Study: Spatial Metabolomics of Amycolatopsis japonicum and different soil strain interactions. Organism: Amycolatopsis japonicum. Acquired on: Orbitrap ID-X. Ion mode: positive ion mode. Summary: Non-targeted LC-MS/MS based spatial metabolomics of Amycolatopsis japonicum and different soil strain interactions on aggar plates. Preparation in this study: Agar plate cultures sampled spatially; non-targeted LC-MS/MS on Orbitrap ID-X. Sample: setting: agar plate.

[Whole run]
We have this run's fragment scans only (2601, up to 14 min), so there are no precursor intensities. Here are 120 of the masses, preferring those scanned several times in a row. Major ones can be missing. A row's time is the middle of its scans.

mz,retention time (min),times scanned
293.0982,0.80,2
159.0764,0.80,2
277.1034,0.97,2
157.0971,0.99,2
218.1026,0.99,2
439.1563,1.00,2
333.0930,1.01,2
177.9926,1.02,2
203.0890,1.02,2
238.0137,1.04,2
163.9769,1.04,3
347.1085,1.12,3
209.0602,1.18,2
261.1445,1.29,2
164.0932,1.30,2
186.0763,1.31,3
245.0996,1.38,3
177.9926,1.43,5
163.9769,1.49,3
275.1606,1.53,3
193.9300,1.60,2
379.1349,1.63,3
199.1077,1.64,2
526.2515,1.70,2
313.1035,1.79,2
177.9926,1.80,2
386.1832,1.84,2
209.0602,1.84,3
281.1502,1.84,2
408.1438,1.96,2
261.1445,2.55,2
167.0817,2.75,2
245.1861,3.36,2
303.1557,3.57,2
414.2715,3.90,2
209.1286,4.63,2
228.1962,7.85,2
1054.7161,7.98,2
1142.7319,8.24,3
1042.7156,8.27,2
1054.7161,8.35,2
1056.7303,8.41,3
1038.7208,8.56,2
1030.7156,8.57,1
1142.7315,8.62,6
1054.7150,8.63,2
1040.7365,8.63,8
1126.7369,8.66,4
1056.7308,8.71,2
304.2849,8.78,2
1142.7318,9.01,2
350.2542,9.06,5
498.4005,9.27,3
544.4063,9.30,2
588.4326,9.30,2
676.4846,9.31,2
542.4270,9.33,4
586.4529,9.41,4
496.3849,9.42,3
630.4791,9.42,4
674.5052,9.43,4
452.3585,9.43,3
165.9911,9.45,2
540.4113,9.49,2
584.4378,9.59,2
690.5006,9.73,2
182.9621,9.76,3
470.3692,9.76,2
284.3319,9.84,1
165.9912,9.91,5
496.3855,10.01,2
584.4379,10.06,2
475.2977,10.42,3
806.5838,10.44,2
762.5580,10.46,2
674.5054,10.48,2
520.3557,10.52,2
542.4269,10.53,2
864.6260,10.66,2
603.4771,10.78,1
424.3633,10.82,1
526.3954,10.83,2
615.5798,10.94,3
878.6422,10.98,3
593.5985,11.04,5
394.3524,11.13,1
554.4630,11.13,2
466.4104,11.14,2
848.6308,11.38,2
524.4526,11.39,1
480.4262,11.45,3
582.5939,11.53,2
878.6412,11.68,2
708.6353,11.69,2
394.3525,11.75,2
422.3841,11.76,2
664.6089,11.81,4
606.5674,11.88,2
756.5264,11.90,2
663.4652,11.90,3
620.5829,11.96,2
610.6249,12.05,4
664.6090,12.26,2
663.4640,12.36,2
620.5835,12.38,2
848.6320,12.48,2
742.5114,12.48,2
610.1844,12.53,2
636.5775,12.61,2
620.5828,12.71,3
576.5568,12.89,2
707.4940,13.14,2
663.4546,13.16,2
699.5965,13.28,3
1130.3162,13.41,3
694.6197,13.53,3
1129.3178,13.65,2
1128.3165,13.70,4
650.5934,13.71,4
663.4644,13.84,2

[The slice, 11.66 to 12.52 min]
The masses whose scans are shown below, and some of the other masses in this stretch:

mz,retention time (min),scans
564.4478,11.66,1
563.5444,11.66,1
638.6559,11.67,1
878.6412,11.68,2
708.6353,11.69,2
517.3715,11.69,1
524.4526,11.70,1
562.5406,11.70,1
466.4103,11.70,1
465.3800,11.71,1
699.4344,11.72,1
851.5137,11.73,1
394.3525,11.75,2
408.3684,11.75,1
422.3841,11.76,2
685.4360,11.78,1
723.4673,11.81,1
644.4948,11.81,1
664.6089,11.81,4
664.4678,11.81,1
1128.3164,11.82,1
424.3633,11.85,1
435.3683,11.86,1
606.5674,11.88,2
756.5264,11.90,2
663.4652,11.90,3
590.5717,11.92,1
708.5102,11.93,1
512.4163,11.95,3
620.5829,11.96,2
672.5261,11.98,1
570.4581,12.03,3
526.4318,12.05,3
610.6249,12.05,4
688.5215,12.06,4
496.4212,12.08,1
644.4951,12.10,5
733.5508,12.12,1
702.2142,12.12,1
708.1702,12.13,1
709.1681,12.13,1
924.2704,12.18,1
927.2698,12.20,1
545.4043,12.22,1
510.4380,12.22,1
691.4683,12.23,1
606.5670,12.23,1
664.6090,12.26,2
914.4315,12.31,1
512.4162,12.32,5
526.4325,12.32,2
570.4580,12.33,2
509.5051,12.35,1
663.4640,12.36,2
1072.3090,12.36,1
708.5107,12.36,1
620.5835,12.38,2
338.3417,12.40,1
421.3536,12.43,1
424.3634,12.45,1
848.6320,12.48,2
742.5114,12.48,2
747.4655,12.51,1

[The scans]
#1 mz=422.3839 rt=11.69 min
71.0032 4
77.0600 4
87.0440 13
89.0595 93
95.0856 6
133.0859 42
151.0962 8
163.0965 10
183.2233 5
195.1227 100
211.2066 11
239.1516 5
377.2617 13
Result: C23H52NO5+; most likely C23H48O5 as [M+NH4]+. No structure assigned. (p = 0.90).
Candidates for C23H48O5 [M+NH4]+, with the chance of each:
  2-[2-[2-(2-pentadecoxyethoxy)ethoxy]ethoxy]ethanol, CCCCCCCCCCCCCCCOCCOCCOCCOCCO 0.48
  not listed 0.52
Peaks:
  195.1227 C8H19O5+
  163.0965 C7H15O4+
  151.0962 C6H15O4+
  95.0856 C7H11+
  87.0440 C4H7O2+
  77.0600 C3H9O2+

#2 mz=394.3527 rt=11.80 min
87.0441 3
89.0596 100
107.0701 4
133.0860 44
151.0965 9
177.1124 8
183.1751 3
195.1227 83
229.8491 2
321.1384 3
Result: C21H48NO5+; most likely C21H44O5 as [M+NH4]+. No structure assigned. (p = 0.98).
Candidates for C21H44O5 [M+NH4]+, with the chance of each:
  2-[2-[2-(2-tridecoxyethoxy)ethoxy]ethoxy]ethanol, CCCCCCCCCCCCCOCCOCCOCCOCCO 0.13
  2-[2-[2-(2-tridecan-7-yloxyethoxy)ethoxy]ethoxy]ethanol, CCCCCCC(CCCCCC)OCCOCCOCCOCCO 0.06
  CCCCCCCCCCCC(C)OCCOCCOCCOCCO (in silico) 0.04
  not listed 0.77
Peaks:
  195.1227 C8H19O5+
  151.0965 C6H15O4+
  107.0701 C4H11O3+

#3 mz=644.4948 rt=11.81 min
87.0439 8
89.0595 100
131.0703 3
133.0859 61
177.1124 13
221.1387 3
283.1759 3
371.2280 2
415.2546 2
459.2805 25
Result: Level 3: related to the [M+NH4]+ ion of Polidocanol, CCCCCCCCCCCCOCCOCCOCCOCCOCCOCCOCCOCCOCCO, with +C2H4O (+44.0262 Da). (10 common, 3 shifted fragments) Likely C32H66O11, observed as [M+NH4]+. Treat the relationship as a lead only.
Peaks:
  459.2805 C20H43O11+
  371.2280 C16H35O9+
  221.1387 C10H21O5+
  177.1124 C8H17O4+
  131.0703 C6H11O3+
  89.0595 C4H9O2+
  87.0439 C4H7O2+

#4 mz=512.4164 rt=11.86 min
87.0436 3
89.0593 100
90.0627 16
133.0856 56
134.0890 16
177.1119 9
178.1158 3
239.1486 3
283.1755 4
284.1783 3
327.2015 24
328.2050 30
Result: C26H58NO8+; most likely C26H54O8 as [M+NH4]+. No structure assigned. (p = 0.93).
Peaks:
  327.2015 C14H31O8+
  177.1119 C8H17O4+
  89.0593 C4H9O2+

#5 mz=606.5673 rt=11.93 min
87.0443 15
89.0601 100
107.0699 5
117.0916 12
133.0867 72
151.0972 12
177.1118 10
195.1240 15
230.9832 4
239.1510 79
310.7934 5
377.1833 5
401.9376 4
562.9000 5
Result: Tentative composition C35H76NO6+. (p = 0.67).
Candidates for C35H72O6 [M+NH4]+, with the chance of each:
  CCCCCCCCCCCCCCCCCCCCCCCCCOCCOCCOCCOCCOCCO (in silico) 0.17
  not listed 0.83
Peaks:
  151.0972 C6H15O4+
  117.0916 C6H13O2+
  107.0699 C4H11O3+
  87.0443 C4H7O2+

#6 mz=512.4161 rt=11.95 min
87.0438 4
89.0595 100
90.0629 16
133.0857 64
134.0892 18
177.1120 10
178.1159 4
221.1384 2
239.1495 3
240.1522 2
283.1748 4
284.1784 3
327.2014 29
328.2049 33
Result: C26H58NO8+; most likely C26H54O8 as [M+NH4]+. No structure assigned. (p = 0.93). Class: Organooxygen compounds.
Peaks:
  327.2014 C14H31O8+
  283.1748 C12H27O7+
  177.1120 C8H17O4+
  89.0595 C4H9O2+

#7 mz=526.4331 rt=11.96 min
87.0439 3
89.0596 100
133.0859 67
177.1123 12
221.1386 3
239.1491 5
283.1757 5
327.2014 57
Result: C27H60NO8+; most likely C27H56O8 as [M+NH4]+. No structure assigned. (p = 0.99).
Candidates for C27H56O8 [M+NH4]+, with the chance of each:
  CCCCCCCCCCCCCOCCOCCOCCOCCOCCOCCOCCO 0.19
  CCCCCCCCCCCC(C)OCCOCCOCCOCCOCCOCCOCCO (in silico) 0.10
  not listed 0.71
Peaks:
  327.2014 C14H31O8+
  283.1757 C12H27O7+
  239.1491 C10H23O6+

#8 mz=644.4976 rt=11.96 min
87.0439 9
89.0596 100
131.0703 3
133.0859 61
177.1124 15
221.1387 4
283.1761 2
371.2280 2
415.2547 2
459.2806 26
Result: C32H70NO11+; most likely C32H66O11 as [M+NH4]+. No structure assigned. (p = 0.90).
Candidates for C32H66O11 [M+NH4]+, with the chance of each:
  CCCCCCCCCCCCOCCOCCOCCOCCOCCOCCOCCOCCOCCOCCO 0.37
  CC(C)CC(C)CC(CC(C)C)OCCOCCOCCOCCOCCOCCOCCOCCOCCOCCO 0.06
  CCCCCCCCCCC(C)OCCOCCOCCOCCOCCOCCOCCOCCOCCOCCO (in silico) 0.04
  not listed 0.53
Peaks:
  459.2806 C20H43O11+
  177.1124 C8H17O4+
  89.0596 C4H9O2+
  87.0439 C4H7O2+

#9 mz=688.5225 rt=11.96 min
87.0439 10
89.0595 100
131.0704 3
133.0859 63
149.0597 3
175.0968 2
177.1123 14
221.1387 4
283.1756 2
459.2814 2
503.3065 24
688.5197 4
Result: C34H74NO12+; most likely C34H70O12 as [M+NH4]+. No structure assigned. (p = 0.89).
Candidates for C34H70O12 [M+NH4]+, with the chance of each:
  CCCCCCCCCCCCOCCOCCOCCOCCOCCOCCOCCOCCOCCOCCOCCO 0.36
  CCCCCCCCCCC(C)OCCOCCOCCOCCOCCOCCOCCOCCOCCOCCOCCO (in silico) 0.04
  not listed 0.60
Peaks:
  688.5197 C34H74NO12+ (precursor)
  503.3065 C22H47O12+
  221.1387 C10H21O5+
  177.1123 C8H17O4+
  89.0595 C4H9O2+
  87.0439 C4H7O2+

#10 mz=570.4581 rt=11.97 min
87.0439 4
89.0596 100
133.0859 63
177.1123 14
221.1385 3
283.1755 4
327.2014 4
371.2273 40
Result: C29H64NO9+; most likely C29H60O9 as [M+NH4]+. No structure assigned. (p = 0.96).
Candidates for C29H60O9 [M+NH4]+, with the chance of each:
  CCCCCCCCCCCC(C)OCCOCCOCCOCCOCCOCCOCCOCCO 0.26
  CCCCCCCCCCCCCOCCOCCOCCOCCOCCOCCOCCOCCO 0.14
  CCCCCCCCCCC(CC)OCCOCCOCCOCCOCCOCCOCCOCCO (in silico) 0.04
  CCCCCCC(CCCCCC)OCCOCCOCCOCCOCCOCCOCCOCCO (in silico) 0.03
  not listed 0.53
Peaks:
  371.2273 C16H35O9+
  327.2014 C14H31O8+
  177.1123 C8H17O4+
  89.0596 C4H9O2+
  87.0439 C4H7O2+

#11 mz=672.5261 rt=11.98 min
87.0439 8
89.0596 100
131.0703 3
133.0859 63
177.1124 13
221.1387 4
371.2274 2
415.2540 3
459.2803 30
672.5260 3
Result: C34H74NO11+; most likely C34H70O11 as [M+NH4]+. No structure assigned. (p = 0.93).
Candidates for C34H70O11 [M+NH4]+, with the chance of each:
  CCCCCCCCCCCCCCOCCOCCOCCOCCOCCOCCOCCOCCOCCOCCO 0.28
  CCCCCCCCCCCCC(C)OCCOCCOCCOCCOCCOCCOCCOCCOCCOCCO (in silico) 0.05
  not listed 0.67
Peaks:
  672.5260 C34H74NO11+ (precursor)
  459.2803 C20H43O11+
  177.1124 C8H17O4+
  89.0596 C4H9O2+
  87.0439 C4H7O2+

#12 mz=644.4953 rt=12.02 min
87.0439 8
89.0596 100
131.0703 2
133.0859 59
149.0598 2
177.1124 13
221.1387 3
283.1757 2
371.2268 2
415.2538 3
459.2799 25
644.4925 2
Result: Level 3: related to the [M+NH4]+ ion of Polidocanol, CCCCCCCCCCCCOCCOCCOCCOCCOCCOCCOCCOCCOCCO, with +C2H4O (+44.0262 Da). (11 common, 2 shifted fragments) Ion C32H70NO11+, neutral C32H66O11. The formula is firmer than the structure.
Peaks:
  644.4925 C32H70NO11+ (precursor)
  459.2799 C20H43O11+
  415.2538 C18H39O10+
  371.2268 C16H35O9+
  283.1757 C12H27O7+
  221.1387 C10H21O5+
  177.1124 C8H17O4+
  131.0703 C6H11O3+
  89.0596 C4H9O2+
  87.0439 C4H7O2+

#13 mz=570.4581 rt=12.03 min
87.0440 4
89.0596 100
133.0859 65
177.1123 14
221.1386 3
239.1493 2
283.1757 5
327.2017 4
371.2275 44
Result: C29H64NO9+; most likely C29H60O9 as [M+NH4]+. No structure assigned. (p = 0.96). Class: Organooxygen compounds.
Candidates for C29H60O9 [M+NH4]+, with the chance of each:
  CCCCCCCCCCCC(C)OCCOCCOCCOCCOCCOCCOCCOCCO 0.26
  CCCCCCCCCCCCCOCCOCCOCCOCCOCCOCCOCCOCCO 0.14
  CCCCCCCCCCC(CC)OCCOCCOCCOCCOCCOCCOCCOCCO (in silico) 0.04
  CCCCCCC(CCCCCC)OCCOCCOCCOCCOCCOCCOCCOCCO (in silico) 0.03
  not listed 0.53
Peaks:
  371.2275 C16H35O9+
  327.2017 C14H31O8+
  283.1757 C12H27O7+
  177.1123 C8H17O4+
  89.0596 C4H9O2+
  87.0440 C4H7O2+

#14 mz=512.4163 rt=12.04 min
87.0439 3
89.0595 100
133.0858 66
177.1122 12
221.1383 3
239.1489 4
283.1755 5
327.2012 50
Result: C26H58NO8+; most likely C26H54O8 as [M+NH4]+. No structure assigned. (p = 0.96).
Peaks:
  327.2012 C14H31O8+
  283.1755 C12H27O7+
  239.1489 C10H23O6+
  177.1122 C8H17O4+
  89.0595 C4H9O2+

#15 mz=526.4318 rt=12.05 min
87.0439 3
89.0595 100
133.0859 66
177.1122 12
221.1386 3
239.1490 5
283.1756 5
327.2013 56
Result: C27H60NO8+; most likely C27H56O8 as [M+NH4]+. No structure assigned. (p = 0.99). Class: Organooxygen compounds.
Candidates for C27H56O8 [M+NH4]+, with the chance of each:
  CCCCCCCCCCCCCOCCOCCOCCOCCOCCOCCOCCO 0.19
  CCCCCCCCCCCC(C)OCCOCCOCCOCCOCCOCCOCCO (in silico) 0.10
  not listed 0.71
Peaks:
  327.2013 C14H31O8+
  283.1756 C12H27O7+
  239.1490 C10H23O6+

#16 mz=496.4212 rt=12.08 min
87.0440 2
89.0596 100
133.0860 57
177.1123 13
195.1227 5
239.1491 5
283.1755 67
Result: C26H58NO7+; most likely C26H54O7 as [M+NH4]+. No structure assigned. (p = 0.92).
Peaks:
  283.1755 C12H27O7+
  239.1491 C10H23O6+
  195.1227 C8H19O5+

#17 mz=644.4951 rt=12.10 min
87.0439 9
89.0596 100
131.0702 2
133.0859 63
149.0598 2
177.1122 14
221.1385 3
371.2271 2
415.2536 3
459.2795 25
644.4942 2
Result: C32H70NO11+; most likely C32H66O11 as [M+NH4]+. No structure assigned. (p = 0.90).
Candidates for C32H66O11 [M+NH4]+, with the chance of each:
  CCCCCCCCCCCCOCCOCCOCCOCCOCCOCCOCCOCCOCCOCCO 0.37
  CC(C)CC(C)CC(CC(C)C)OCCOCCOCCOCCOCCOCCOCCOCCOCCOCCO 0.06
  CCCCCCCCCCC(C)OCCOCCOCCOCCOCCOCCOCCOCCOCCOCCO (in silico) 0.04
  not listed 0.53
Peaks:
  644.4942 C32H70NO11+ (precursor)
  459.2795 C20H43O11+
  177.1122 C8H17O4+
  89.0596 C4H9O2+
  87.0439 C4H7O2+

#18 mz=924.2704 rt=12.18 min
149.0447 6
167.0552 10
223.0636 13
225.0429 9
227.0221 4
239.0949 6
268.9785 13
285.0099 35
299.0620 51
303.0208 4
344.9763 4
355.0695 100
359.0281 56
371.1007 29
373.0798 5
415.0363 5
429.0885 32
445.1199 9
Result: Reads as siloxane background ion. (p = 0.95)

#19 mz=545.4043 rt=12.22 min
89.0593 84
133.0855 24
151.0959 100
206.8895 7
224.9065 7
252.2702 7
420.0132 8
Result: C28H58NaO8+; most likely C28H58O8 as [M+Na]+. No structure assigned. This ion alone may not settle the call. (p = 0.77).
Peaks:
  151.0959 C6H15O4+

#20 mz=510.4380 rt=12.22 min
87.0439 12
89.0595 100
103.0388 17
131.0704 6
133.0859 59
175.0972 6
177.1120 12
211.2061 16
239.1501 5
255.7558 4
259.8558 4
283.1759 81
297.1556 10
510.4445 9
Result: C27H60NO7+; most likely C27H56O7 as [M+NH4]+. No structure assigned. (p = 0.95).
Candidates for C27H56O7 [M+NH4]+, with the chance of each:
  CCCCCCCCCCCCCCCOCCOCCOCCOCCOCCOCCO 0.36
  CCCCCCCCCCCCCC(C)OCCOCCOCCOCCOCCOCCO (in silico) 0.07
  not listed 0.57
Peaks:
  211.2061 C14H27O+
  175.0972 C8H15O4+
  131.0704 C6H11O3+
  103.0388 C4H7O3+
  87.0439 C4H7O2+

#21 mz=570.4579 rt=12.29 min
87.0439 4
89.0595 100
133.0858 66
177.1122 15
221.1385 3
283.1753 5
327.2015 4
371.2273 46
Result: C29H64NO9+; most likely C29H60O9 as [M+NH4]+. No structure assigned. (p = 0.96). Class: Organooxygen compounds.
Candidates for C29H60O9 [M+NH4]+, with the chance of each:
  CCCCCCCCCCCC(C)OCCOCCOCCOCCOCCOCCOCCOCCO 0.26
  CCCCCCCCCCCCCOCCOCCOCCOCCOCCOCCOCCOCCO 0.14
  CCCCCCCCCCC(CC)OCCOCCOCCOCCOCCOCCOCCOCCO (in silico) 0.04
  CCCCCCC(CCCCCC)OCCOCCOCCOCCOCCOCCOCCOCCO (in silico) 0.03
  not listed 0.53
Peaks:
  371.2273 C16H35O9+
  327.2015 C14H31O8+
  283.1753 C12H27O7+
  177.1122 C8H17O4+
  89.0595 C4H9O2+
  87.0439 C4H7O2+

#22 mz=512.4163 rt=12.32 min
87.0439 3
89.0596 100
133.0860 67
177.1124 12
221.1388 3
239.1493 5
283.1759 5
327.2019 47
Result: C26H58NO8+; most likely C26H54O8 as [M+NH4]+. No structure assigned. (p = 0.96). Class: Organooxygen compounds.
Peaks:
  239.1493 C10H23O6+
  177.1124 C8H17O4+
  89.0596 C4H9O2+

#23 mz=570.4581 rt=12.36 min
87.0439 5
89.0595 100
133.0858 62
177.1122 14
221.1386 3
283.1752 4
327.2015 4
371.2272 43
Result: C29H64NO9+; most likely C29H60O9 as [M+NH4]+. No structure assigned. (p = 0.96). Class: Organooxygen compounds.
Candidates for C29H60O9 [M+NH4]+, with the chance of each:
  CCCCCCCCCCCC(C)OCCOCCOCCOCCOCCOCCOCCOCCO 0.26
  CCCCCCCCCCCCCOCCOCCOCCOCCOCCOCCOCCOCCO 0.14
  CCCCCCCCCCC(CC)OCCOCCOCCOCCOCCOCCOCCOCCO (in silico) 0.04
  CCCCCCC(CCCCCC)OCCOCCOCCOCCOCCOCCOCCOCCO (in silico) 0.03
  not listed 0.53
Peaks:
  371.2272 C16H35O9+
  327.2015 C14H31O8+
  283.1752 C12H27O7+
  177.1122 C8H17O4+
  89.0595 C4H9O2+
  87.0439 C4H7O2+

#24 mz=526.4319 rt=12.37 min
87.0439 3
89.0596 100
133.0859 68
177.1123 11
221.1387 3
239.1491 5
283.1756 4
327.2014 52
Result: C27H60NO8+; most likely C27H56O8 as [M+NH4]+. No structure assigned. (p = 0.99).
Candidates for C27H56O8 [M+NH4]+, with the chance of each:
  CCCCCCCCCCCCCOCCOCCOCCOCCOCCOCCOCCO 0.19
  CCCCCCCCCCCC(C)OCCOCCOCCOCCOCCOCCOCCO (in silico) 0.10
  not listed 0.71
Peaks:
  327.2014 C14H31O8+
  283.1756 C12H27O7+
  239.1491 C10H23O6+

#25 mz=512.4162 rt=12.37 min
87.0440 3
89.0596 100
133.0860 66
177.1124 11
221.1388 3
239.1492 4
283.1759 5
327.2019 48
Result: C26H58NO8+; most likely C26H54O8 as [M+NH4]+. No structure assigned. (p = 0.96).
Peaks:
  327.2019 C14H31O8+
  239.1492 C10H23O6+
  177.1124 C8H17O4+
  89.0596 C4H9O2+

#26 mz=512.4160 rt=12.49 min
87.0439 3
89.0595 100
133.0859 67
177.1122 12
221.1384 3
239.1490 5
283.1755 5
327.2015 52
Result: C26H58NO8+; most likely C26H54O8 as [M+NH4]+. No structure assigned. (p = 0.96). Class: Organooxygen compounds.
Peaks:
  327.2015 C14H31O8+
  283.1755 C12H27O7+
  239.1490 C10H23O6+
  177.1122 C8H17O4+
  89.0595 C4H9O2+

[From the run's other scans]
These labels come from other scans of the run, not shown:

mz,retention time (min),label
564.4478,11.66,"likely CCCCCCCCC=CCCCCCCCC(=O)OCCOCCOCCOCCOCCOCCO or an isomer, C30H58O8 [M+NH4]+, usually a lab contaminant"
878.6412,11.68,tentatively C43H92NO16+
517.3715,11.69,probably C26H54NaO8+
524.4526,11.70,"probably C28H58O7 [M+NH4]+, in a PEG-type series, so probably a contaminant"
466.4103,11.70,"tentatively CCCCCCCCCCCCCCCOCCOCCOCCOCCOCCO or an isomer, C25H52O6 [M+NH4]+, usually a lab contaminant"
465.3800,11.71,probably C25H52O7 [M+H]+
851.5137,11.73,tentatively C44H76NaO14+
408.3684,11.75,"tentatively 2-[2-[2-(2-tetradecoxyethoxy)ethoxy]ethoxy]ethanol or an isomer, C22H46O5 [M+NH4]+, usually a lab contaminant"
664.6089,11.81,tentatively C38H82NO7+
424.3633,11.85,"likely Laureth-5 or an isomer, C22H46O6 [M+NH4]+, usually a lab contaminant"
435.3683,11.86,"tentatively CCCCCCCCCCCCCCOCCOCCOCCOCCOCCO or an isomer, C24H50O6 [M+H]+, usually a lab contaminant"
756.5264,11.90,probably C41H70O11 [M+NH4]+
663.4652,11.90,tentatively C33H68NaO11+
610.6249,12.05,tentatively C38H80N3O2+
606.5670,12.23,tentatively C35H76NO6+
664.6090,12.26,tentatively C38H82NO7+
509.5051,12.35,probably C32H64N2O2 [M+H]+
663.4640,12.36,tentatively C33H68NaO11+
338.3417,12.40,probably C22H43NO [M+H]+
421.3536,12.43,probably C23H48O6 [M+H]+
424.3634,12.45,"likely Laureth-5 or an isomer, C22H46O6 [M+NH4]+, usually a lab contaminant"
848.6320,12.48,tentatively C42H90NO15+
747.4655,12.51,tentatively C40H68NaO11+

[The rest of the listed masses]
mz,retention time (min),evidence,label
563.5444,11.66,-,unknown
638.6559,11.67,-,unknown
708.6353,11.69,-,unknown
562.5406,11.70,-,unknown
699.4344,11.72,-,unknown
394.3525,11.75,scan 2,probably C21H44O5 [M+NH4]+
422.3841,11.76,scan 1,probably C23H48O5 [M+NH4]+
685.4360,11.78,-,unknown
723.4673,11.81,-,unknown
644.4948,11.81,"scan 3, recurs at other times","probably C32H66O11 [M+NH4]+ (perhaps background, or a peak's tail)"
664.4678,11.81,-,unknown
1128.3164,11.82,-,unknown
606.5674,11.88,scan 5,tentatively C35H76NO6+
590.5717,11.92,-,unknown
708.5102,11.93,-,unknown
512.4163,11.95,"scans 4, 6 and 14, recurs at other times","probably C26H54O8 [M+NH4]+ (perhaps background, or a peak's tail)"
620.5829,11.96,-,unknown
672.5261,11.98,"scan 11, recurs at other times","probably C34H70O11 [M+NH4]+ (perhaps background, or a peak's tail)"
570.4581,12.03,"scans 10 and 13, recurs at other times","probably C29H60O9 [M+NH4]+ (perhaps background, or a peak's tail)"
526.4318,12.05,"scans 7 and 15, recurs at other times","probably C27H56O8 [M+NH4]+ (perhaps background, or a peak's tail)"
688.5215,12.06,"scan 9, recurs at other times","probably C34H70O12 [M+NH4]+ (perhaps background, or a peak's tail)"
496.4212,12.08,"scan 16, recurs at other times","probably C26H54O7 [M+NH4]+ (perhaps background, or a peak's tail)"
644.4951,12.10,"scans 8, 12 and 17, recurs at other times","probably C32H66O11 [M+NH4]+ (perhaps background, or a peak's tail)"
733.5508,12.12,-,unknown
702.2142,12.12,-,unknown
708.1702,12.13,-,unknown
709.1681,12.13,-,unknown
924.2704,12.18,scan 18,probably a siloxane background ion
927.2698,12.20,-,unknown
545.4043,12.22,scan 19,probably C28H58O8 [M+Na]+
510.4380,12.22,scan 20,probably C27H56O7 [M+NH4]+
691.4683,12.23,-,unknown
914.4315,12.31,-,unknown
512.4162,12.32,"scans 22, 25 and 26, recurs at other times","probably C26H54O8 [M+NH4]+ (perhaps background, or a peak's tail)"
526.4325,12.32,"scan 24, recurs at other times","probably C27H56O8 [M+NH4]+ (perhaps background, or a peak's tail)"
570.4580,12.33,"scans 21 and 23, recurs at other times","probably C29H60O9 [M+NH4]+ (perhaps background, or a peak's tail)"
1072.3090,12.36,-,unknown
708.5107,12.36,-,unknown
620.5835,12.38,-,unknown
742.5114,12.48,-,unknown